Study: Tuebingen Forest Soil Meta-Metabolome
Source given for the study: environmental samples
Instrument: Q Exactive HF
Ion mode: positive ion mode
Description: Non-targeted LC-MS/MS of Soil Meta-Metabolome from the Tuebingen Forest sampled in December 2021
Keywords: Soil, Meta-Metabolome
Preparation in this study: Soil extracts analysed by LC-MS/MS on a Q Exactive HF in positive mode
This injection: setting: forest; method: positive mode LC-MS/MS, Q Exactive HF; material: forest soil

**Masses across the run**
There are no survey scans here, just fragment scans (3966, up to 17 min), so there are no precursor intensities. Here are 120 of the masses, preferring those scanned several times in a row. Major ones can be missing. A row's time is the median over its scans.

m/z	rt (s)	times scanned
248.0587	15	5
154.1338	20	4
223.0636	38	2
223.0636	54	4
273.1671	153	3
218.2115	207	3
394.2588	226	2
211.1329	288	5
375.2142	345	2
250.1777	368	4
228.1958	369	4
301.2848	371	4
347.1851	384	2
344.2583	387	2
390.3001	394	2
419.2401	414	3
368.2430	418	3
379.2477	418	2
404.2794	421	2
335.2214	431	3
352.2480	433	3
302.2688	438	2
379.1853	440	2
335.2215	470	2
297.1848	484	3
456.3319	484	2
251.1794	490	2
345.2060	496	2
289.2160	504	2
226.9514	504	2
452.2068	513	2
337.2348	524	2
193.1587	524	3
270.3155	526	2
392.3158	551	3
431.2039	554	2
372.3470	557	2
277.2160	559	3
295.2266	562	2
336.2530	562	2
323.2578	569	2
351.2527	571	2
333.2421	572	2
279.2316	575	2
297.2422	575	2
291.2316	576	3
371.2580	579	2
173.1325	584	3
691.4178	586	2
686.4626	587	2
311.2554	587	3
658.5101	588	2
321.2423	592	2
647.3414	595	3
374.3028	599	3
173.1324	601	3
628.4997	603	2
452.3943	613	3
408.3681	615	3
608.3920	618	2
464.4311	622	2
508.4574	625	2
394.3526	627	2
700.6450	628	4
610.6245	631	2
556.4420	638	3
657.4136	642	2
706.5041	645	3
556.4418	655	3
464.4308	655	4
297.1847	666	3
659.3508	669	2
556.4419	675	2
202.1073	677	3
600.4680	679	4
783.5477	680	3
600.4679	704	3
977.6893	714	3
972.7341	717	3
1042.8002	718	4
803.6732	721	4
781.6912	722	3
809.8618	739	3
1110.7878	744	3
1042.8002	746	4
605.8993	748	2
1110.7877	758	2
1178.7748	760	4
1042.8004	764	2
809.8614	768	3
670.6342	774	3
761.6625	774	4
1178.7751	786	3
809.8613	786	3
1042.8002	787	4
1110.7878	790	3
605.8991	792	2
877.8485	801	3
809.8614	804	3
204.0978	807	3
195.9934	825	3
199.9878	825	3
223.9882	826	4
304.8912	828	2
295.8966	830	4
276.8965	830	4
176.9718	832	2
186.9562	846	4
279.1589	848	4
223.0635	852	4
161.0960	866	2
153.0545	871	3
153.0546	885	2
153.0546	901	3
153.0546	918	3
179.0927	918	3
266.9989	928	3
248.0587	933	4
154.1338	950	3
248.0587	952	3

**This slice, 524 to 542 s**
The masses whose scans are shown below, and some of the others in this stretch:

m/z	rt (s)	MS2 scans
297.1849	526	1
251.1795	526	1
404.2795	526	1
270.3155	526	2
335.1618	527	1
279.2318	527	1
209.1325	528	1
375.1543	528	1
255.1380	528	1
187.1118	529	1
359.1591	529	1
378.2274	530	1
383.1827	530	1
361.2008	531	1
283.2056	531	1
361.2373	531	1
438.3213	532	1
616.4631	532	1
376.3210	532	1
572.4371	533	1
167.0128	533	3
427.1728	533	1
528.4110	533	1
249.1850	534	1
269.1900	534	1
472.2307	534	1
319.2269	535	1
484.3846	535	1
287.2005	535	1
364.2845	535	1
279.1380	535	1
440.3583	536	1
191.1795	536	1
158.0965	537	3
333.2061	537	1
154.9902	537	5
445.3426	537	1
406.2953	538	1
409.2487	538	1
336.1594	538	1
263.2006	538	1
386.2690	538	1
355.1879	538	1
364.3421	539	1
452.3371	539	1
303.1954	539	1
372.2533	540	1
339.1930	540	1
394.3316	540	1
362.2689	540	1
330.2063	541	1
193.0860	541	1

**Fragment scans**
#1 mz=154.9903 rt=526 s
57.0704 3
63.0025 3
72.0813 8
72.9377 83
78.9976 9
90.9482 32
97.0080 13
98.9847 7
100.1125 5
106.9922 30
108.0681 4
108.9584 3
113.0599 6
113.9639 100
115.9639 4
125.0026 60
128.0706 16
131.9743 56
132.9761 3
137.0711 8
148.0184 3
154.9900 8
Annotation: Probably not a sample metabolite as such: iron adduct ion, FeC4H7N2O+. Confidence 0.90.

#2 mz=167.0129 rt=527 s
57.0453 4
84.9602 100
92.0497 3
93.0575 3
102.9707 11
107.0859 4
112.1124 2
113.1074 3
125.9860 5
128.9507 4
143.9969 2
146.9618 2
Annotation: Reads as inorganic or metal-containing ion. Confidence 0.80.

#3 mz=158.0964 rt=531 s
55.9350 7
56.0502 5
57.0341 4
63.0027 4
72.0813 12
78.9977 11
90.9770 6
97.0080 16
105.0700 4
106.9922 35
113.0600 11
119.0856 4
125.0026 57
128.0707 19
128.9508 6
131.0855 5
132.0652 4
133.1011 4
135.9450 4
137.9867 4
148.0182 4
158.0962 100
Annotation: Small ions: 131.0855 C10H11+, 105.0700 C8H9+.

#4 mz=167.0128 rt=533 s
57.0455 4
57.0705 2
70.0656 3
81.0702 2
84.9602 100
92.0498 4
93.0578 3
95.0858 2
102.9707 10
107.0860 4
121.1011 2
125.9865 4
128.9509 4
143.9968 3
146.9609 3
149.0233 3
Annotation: Probably not a sample metabolite as such: calcium adduct ion, CaC5H7N2O2+. A better scan would help confirm this. Confidence 0.74.

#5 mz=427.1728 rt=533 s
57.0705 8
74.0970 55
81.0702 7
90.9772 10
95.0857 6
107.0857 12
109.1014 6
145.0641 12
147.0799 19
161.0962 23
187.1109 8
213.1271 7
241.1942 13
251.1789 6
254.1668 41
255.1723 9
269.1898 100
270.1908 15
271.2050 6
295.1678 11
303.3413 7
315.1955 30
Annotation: Best ion formula, uncertain: C22H28NaO7+. This ion alone may not settle the call. Confidence 0.66.
Peak assignments:
  57.0705 C4H9+
  81.0702 C6H9+
  95.0857 C7H11+
  107.0857 C8H11+
  109.1014 C8H13+
  145.0641 C10H9O+
  147.0799 C10H11O+
  161.0962 C11H13O+
  213.1271 C15H17O+
  251.1789 C19H23+
  254.1668 C18H22O+•
  269.1898 C19H25O+
  295.1678 C18H24NaO2+
  315.1955 C20H27O3+

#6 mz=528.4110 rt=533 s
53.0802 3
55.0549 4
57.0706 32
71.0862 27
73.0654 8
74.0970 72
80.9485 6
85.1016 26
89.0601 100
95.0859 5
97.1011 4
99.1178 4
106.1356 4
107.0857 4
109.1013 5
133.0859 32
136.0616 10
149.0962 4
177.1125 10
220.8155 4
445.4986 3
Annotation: Composition C26H58NO9+; not identified further. Confidence 0.96.
Peak assignments:
  57.0706 C4H9+
  71.0862 C5H11+
  73.0654 C4H9O+
  85.1016 C6H13+
  89.0601 C4H9O2+
  95.0859 C7H11+
  97.1011 C7H13+
  99.1178 C7H15+
  109.1013 C8H13+
  133.0859 C6H13O3+
  149.0962 C10H13O+
  177.1125 C8H17O4+

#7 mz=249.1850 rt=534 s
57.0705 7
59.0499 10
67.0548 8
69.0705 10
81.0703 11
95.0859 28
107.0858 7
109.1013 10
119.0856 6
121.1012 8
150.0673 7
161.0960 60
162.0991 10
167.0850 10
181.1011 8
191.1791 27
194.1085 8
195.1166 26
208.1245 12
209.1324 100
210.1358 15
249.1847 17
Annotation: Best ion formula, uncertain: C16H25O2+. Much of the strong signal is not assigned to this ion.

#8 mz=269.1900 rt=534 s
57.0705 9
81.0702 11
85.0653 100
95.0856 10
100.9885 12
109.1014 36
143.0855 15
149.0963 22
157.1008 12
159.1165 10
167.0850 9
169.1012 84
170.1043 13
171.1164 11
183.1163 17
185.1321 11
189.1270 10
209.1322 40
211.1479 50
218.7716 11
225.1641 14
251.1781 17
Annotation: Composition C19H25O+; not identified further. May be an in-source fragment. Confidence 0.98.
Peak assignments:
  57.0705 C4H9+
  81.0702 C6H9+
  85.0653 C5H9O+
  95.0856 C7H11+
  109.1014 C8H13+
  143.0855 C11H11+
  149.0963 C10H13O+
  157.1008 C12H13+
  159.1165 C12H15+
  167.0850 C13H11+
  169.1012 C13H13+
  171.1164 C13H15+
  183.1163 C14H15+
  185.1321 C14H17+
  189.1270 C13H17O+
  209.1322 C16H17+
  211.1479 C16H19+
  225.1641 C17H21+

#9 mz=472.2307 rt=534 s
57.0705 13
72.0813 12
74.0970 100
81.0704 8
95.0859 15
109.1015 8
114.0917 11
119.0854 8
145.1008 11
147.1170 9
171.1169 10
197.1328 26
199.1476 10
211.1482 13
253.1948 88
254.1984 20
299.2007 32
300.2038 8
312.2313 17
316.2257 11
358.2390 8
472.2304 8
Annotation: Small ions: 171.1169 C13H15+, 147.1170 C11H15+, 119.0854 C9H11+, 114.0917 C6H12NO+, 109.1015 C8H13+, 95.0859 C7H11+, 81.0704 C6H9+, 72.0813 C4H10N+.

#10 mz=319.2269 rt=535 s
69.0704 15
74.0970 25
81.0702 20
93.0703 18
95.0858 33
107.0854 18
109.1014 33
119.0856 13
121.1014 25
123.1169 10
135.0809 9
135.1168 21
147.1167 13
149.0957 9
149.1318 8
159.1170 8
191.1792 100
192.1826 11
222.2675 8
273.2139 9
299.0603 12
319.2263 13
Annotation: Composition C20H31O3+; not identified further. Confidence 1.00.
Peak assignments:
  69.0704 C5H9+
  81.0702 C6H9+
  93.0703 C7H9+
  95.0858 C7H11+
  107.0854 C8H11+
  109.1014 C8H13+
  119.0856 C9H11+
  121.1014 C9H13+
  123.1169 C9H15+
  135.0809 C9H11O+
  135.1168 C10H15+
  147.1167 C11H15+
  149.0957 C10H13O+
  149.1318 C11H17+
  159.1170 C12H15+
  191.1792 C14H23+
  319.2263 C20H31O3+ (precursor)

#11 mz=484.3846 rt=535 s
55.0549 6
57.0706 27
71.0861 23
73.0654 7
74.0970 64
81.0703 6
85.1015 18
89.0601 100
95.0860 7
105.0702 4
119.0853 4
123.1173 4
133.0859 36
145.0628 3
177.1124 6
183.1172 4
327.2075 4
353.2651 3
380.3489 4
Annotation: Composition C24H54NO8+; not identified further. Confidence 0.92.
Peak assignments:
  55.0549 C4H7+
  57.0706 C4H9+
  71.0861 C5H11+
  73.0654 C4H9O+
  81.0703 C6H9+
  85.1015 C6H13+
  89.0601 C4H9O2+
  95.0860 C7H11+
  123.1173 C9H15+
  133.0859 C6H13O3+
  177.1124 C8H17O4+
  183.1172 C14H15+

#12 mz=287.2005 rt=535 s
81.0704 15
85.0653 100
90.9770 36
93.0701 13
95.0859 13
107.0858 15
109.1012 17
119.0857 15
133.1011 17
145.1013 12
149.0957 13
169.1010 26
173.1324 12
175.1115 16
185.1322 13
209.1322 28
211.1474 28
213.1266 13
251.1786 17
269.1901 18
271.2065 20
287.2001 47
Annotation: Composition C19H27O2+; not identified further. May be an in-source fragment. Confidence 0.99.
Peak assignments:
  81.0704 C6H9+
  85.0653 C5H9O+
  93.0701 C7H9+
  95.0859 C7H11+
  107.0858 C8H11+
  109.1012 C8H13+
  119.0857 C9H11+
  133.1011 C10H13+
  145.1013 C11H13+
  149.0957 C10H13O+
  169.1010 C13H13+
  173.1324 C13H17+
  175.1115 C12H15O+
  185.1322 C14H17+
  209.1322 C16H17+
  269.1901 C19H25O+
  287.2001 C19H27O2+ (precursor)

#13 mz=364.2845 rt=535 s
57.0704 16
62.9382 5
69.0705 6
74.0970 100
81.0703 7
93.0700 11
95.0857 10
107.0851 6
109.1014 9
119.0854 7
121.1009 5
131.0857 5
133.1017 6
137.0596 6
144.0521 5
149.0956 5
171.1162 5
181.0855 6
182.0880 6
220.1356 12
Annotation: Composition C22H38NO3+; not identified further. Confidence 0.99.
Peak assignments:
  57.0704 C4H9+
  69.0705 C5H9+
  74.0970 C4H12N+
  81.0703 C6H9+
  93.0700 C7H9+
  95.0857 C7H11+
  107.0851 C8H11+
  109.1014 C8H13+
  119.0854 C9H11+
  121.1009 C9H13+
  131.0857 C10H11+
  133.1017 C10H13+
  137.0596 C8H9O2+
  149.0956 C10H13O+
  171.1162 C13H15+
  181.0855 C10H13O3+

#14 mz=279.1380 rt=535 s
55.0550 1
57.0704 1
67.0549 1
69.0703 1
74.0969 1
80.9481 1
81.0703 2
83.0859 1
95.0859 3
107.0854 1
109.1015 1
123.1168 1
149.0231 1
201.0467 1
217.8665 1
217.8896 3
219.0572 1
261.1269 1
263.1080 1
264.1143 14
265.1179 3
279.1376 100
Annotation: Composition C19H19O2+; not identified further. Confidence 0.99.
Peak assignments:
  55.0550 C4H7+
  57.0704 C4H9+
  67.0549 C5H7+
  69.0703 C5H9+
  81.0703 C6H9+
  83.0859 C6H11+
  95.0859 C7H11+
  107.0854 C8H11+
  109.1015 C8H13+
  261.1269 C19H17O+
  263.1080 C18H15O2+
  264.1143 C18H16O2+•
  279.1376 C19H19O2+ (precursor)

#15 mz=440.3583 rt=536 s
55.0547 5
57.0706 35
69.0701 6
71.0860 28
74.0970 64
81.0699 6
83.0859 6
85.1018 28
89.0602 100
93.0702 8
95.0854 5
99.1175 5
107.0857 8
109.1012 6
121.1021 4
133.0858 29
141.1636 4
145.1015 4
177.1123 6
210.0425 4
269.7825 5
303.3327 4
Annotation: Composition C22H50NO7+; not identified further. Confidence 1.00.
Peak assignments:
  55.0547 C4H7+
  57.0706 C4H9+
  69.0701 C5H9+
  71.0860 C5H11+
  81.0699 C6H9+
  83.0859 C6H11+
  85.1018 C6H13+
  89.0602 C4H9O2+
  93.0702 C7H9+
  95.0854 C7H11+
  99.1175 C7H15+
  107.0857 C8H11+
  109.1012 C8H13+
  121.1021 C9H13+
  133.0858 C6H13O3+
  141.1636 C10H21+
  145.1015 C11H13+
  177.1123 C8H17O4+

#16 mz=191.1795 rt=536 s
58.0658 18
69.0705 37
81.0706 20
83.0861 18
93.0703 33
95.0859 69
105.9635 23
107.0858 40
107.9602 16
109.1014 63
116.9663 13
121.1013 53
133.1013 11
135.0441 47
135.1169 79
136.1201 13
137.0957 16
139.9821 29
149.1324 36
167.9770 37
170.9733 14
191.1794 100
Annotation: Composition C14H23+; not identified further. Confidence 1.00.
Peak assignments:
  69.0705 C5H9+
  81.0706 C6H9+
  83.0861 C6H11+
  93.0703 C7H9+
  95.0859 C7H11+
  107.0858 C8H11+
  109.1014 C8H13+
  121.1013 C9H13+
  133.1013 C10H13+
  135.1169 C10H15+
  149.1324 C11H17+
  191.1794 C14H23+ (precursor)

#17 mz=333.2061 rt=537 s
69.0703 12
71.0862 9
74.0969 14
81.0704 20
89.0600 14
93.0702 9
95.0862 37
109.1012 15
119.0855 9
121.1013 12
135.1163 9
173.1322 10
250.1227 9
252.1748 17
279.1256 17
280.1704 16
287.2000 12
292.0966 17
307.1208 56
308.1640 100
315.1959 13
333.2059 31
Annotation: Best ion formula, uncertain: C20H29O4+. Much of the strong signal is not assigned to this ion.

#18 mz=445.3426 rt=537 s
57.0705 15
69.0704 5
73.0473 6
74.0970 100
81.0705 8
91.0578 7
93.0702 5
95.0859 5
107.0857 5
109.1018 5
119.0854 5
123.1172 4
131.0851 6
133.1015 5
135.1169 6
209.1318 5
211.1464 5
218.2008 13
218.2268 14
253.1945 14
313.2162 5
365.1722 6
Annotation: Best ion formula, uncertain: C27H45N2O3+. This ion alone may not settle the call. Confidence 0.64.
Peak assignments:
  57.0705 C4H9+
  69.0704 C5H9+
  74.0970 C4H12N+
  81.0705 C6H9+
  93.0702 C7H9+
  95.0859 C7H11+
  107.0857 C8H11+
  109.1018 C8H13+
  119.0854 C9H11+
  123.1172 C9H15+
  131.0851 C10H11+
  133.1015 C10H13+
  135.1169 C10H15+
  313.2162 C21H29O2+

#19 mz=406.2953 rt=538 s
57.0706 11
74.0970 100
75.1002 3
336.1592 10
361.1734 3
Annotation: Best ion formula, uncertain: C24H40NO4+. Confidence 0.61.
Peak assignments:
  57.0706 C4H9+
  74.0970 C4H12N+

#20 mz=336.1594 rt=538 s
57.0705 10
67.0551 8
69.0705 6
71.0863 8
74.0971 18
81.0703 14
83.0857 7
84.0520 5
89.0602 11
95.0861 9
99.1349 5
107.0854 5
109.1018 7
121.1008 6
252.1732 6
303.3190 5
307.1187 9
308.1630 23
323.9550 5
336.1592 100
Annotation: Small ions: 109.1018 C8H13+, 107.0854 C8H11+, 95.0861 C7H11+, 89.0602 C4H9O2+, 83.0857 C6H11+, 81.0703 C6H9+.

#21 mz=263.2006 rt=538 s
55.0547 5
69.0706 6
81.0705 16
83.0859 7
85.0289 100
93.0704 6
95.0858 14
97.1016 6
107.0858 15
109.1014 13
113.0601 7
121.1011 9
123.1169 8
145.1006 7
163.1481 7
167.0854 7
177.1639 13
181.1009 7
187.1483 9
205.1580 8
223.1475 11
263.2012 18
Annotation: Composition C17H27O2+; not identified further. Confidence 0.99.
Peak assignments:
  55.0547 C4H7+
  69.0706 C5H9+
  81.0705 C6H9+
  83.0859 C6H11+
  85.0289 C4H5O2+
  93.0704 C7H9+
  95.0858 C7H11+
  97.1016 C7H13+
  107.0858 C8H11+
  109.1014 C8H13+
  113.0601 C6H9O2+
  121.1011 C9H13+
  123.1169 C9H15+
  145.1006 C11H13+
  163.1481 C12H19+
  177.1639 C13H21+
  187.1483 C14H19+
  205.1580 C14H21O+
  263.2012 C17H27O2+ (precursor)

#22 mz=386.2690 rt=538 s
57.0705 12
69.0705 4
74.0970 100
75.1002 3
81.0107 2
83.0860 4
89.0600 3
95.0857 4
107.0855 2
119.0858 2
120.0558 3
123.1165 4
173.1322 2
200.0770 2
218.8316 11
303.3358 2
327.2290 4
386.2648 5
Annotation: Best ion formula, uncertain: C24H36NO3+. Confidence 0.76.
Peak assignments:
  57.0705 C4H9+
  74.0970 C4H12N+

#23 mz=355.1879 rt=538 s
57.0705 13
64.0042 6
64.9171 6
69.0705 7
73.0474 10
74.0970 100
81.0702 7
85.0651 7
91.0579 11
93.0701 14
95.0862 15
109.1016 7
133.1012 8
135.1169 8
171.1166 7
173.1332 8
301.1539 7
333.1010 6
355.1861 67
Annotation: Small ions: 173.1332 C13H17+, 171.1166 C13H15+, 135.1169 C10H15+, 133.1012 C10H13+, 109.1016 C8H13+, 93.0701 C7H9+, 85.0651 C5H9O+, 81.0702 C6H9+, 74.0970 C4H12N+.

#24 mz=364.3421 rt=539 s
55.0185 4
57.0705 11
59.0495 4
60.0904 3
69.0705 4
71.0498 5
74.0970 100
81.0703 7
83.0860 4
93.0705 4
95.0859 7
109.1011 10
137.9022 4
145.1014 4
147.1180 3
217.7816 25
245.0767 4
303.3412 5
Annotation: Small ions: 109.1011 C8H13+, 95.0859 C7H11+, 81.0703 C6H9+, 74.0970 C4H12N+.

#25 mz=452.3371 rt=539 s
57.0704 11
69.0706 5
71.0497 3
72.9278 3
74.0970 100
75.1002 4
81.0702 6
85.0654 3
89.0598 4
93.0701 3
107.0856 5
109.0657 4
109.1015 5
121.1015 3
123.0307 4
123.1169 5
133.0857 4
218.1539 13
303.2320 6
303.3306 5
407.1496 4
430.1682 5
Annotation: Best ion formula, uncertain: C26H46NO5+. Confidence 0.85.
Peak assignments:
  57.0704 C4H9+
  69.0706 C5H9+
  74.0970 C4H12N+
  81.0702 C6H9+
  107.0856 C8H11+
  109.0657 C7H9O+
  109.1015 C8H13+
  123.1169 C9H15+
  218.1539 C14H20NO+
  303.2320 C20H31O2+

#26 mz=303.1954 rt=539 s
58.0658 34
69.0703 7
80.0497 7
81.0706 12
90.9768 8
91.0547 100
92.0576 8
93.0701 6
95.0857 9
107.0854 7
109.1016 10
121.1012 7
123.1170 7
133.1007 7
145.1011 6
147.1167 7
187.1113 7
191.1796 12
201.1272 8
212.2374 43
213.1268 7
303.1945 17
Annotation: Likely formula C19H26O3 ([M+H]+, ion C19H27O3+). Confidence 0.85.
Possible structures for C19H26O3 [M+H]+ (probability):
  19-hydroxyandrost-4-ene-3,17-dione, CC12CCC3C(CCC4=CC(=O)CCC43CO)C1CCC2=O: 0.14
  CC1CCC(C)(C(=O)COC(=O)Cc2ccccc2)C1(C)C: 0.04
  other: 0.82
Peak assignments:
  69.0703 C5H9+
  81.0706 C6H9+
  91.0547 C7H7+
  93.0701 C7H9+
  95.0857 C7H11+
  107.0854 C8H11+
  109.1016 C8H13+
  121.1012 C9H13+
  123.1170 C9H15+
  133.1007 C10H13+
  145.1011 C11H13+
  147.1167 C11H15+
  187.1113 C13H15O+
  191.1796 C14H23+
  201.1272 C14H17O+
  213.1268 C15H17O+
  303.1945 C19H27O3+ (precursor)

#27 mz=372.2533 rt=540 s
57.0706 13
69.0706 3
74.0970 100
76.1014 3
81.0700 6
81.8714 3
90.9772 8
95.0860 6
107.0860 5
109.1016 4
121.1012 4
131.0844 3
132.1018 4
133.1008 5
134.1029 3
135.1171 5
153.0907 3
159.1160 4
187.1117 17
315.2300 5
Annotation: Best ion formula, uncertain: C23H34NO3+. Confidence 0.57.
Peak assignments:
  57.0706 C4H9+
  74.0970 C4H12N+
  81.0700 C6H9+
  95.0860 C7H11+
  107.0860 C8H11+
  121.1012 C9H13+
  132.1018 C6H14NO2+
  133.1008 C10H13+
  135.1171 C10H15+
  187.1117 C13H15O+

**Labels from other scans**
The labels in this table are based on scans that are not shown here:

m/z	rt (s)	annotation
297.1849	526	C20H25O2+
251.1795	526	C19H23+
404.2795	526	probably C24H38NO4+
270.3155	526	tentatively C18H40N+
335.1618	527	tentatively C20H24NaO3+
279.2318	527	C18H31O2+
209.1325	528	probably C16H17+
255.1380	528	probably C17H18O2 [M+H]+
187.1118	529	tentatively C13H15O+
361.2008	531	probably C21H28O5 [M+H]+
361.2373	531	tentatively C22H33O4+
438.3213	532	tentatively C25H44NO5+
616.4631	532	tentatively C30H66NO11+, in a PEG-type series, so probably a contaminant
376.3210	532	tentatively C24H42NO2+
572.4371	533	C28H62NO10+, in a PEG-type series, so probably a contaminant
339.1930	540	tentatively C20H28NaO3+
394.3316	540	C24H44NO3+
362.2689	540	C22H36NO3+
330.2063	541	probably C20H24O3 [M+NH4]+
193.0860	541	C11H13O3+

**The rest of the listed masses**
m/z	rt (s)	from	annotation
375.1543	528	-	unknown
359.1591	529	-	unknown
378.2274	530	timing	probably [M+NH4]+ of the molecule that gives 361.2008 (C21H28O5)
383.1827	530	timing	probably [M+Na]+ of the molecule that gives 361.2008 (C21H28O5)
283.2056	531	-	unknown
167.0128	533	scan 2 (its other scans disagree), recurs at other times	probably an inorganic or metal-containing ion (perhaps background, or a peak's tail)
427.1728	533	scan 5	tentatively C22H28NaO7+
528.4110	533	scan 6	C26H58NO9+, in a PEG-type series, so probably a contaminant
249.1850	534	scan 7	tentatively C16H25O2+ (the spectrum may be mixed)
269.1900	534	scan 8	C19H25O+
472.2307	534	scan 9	unknown
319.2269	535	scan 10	C20H31O3+
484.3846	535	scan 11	C24H54NO8+, in a PEG-type series, so probably a contaminant
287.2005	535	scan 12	C19H27O2+
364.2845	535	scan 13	C22H38NO3+
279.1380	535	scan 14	C19H19O2+
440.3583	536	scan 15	C22H50NO7+, in a PEG-type series, so probably a contaminant
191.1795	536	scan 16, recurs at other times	C14H23+ (perhaps background, or a peak's tail)
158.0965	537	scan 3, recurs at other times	unknown (perhaps background, or a peak's tail)
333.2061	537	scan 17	tentatively C20H29O4+ (the spectrum may be mixed)
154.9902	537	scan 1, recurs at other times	probably an iron adduct ion (perhaps background, or a peak's tail)
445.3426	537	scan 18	tentatively C27H45N2O3+
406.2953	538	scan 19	tentatively C24H40NO4+
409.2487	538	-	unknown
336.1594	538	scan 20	unknown
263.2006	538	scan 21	C17H27O2+
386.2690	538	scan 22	tentatively C24H36NO3+
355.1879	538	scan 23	unknown
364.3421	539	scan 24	unknown
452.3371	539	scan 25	tentatively C26H46NO5+
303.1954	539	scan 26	probably C19H26O3 [M+H]+
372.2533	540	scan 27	tentatively C23H34NO3+

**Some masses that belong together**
- At 531 s, 3 masses probably come from one molecule, C21H28O5: 361.2008 [M+H]+, 383.1827 [M+Na]+ and 378.2274 [M+NH4]+.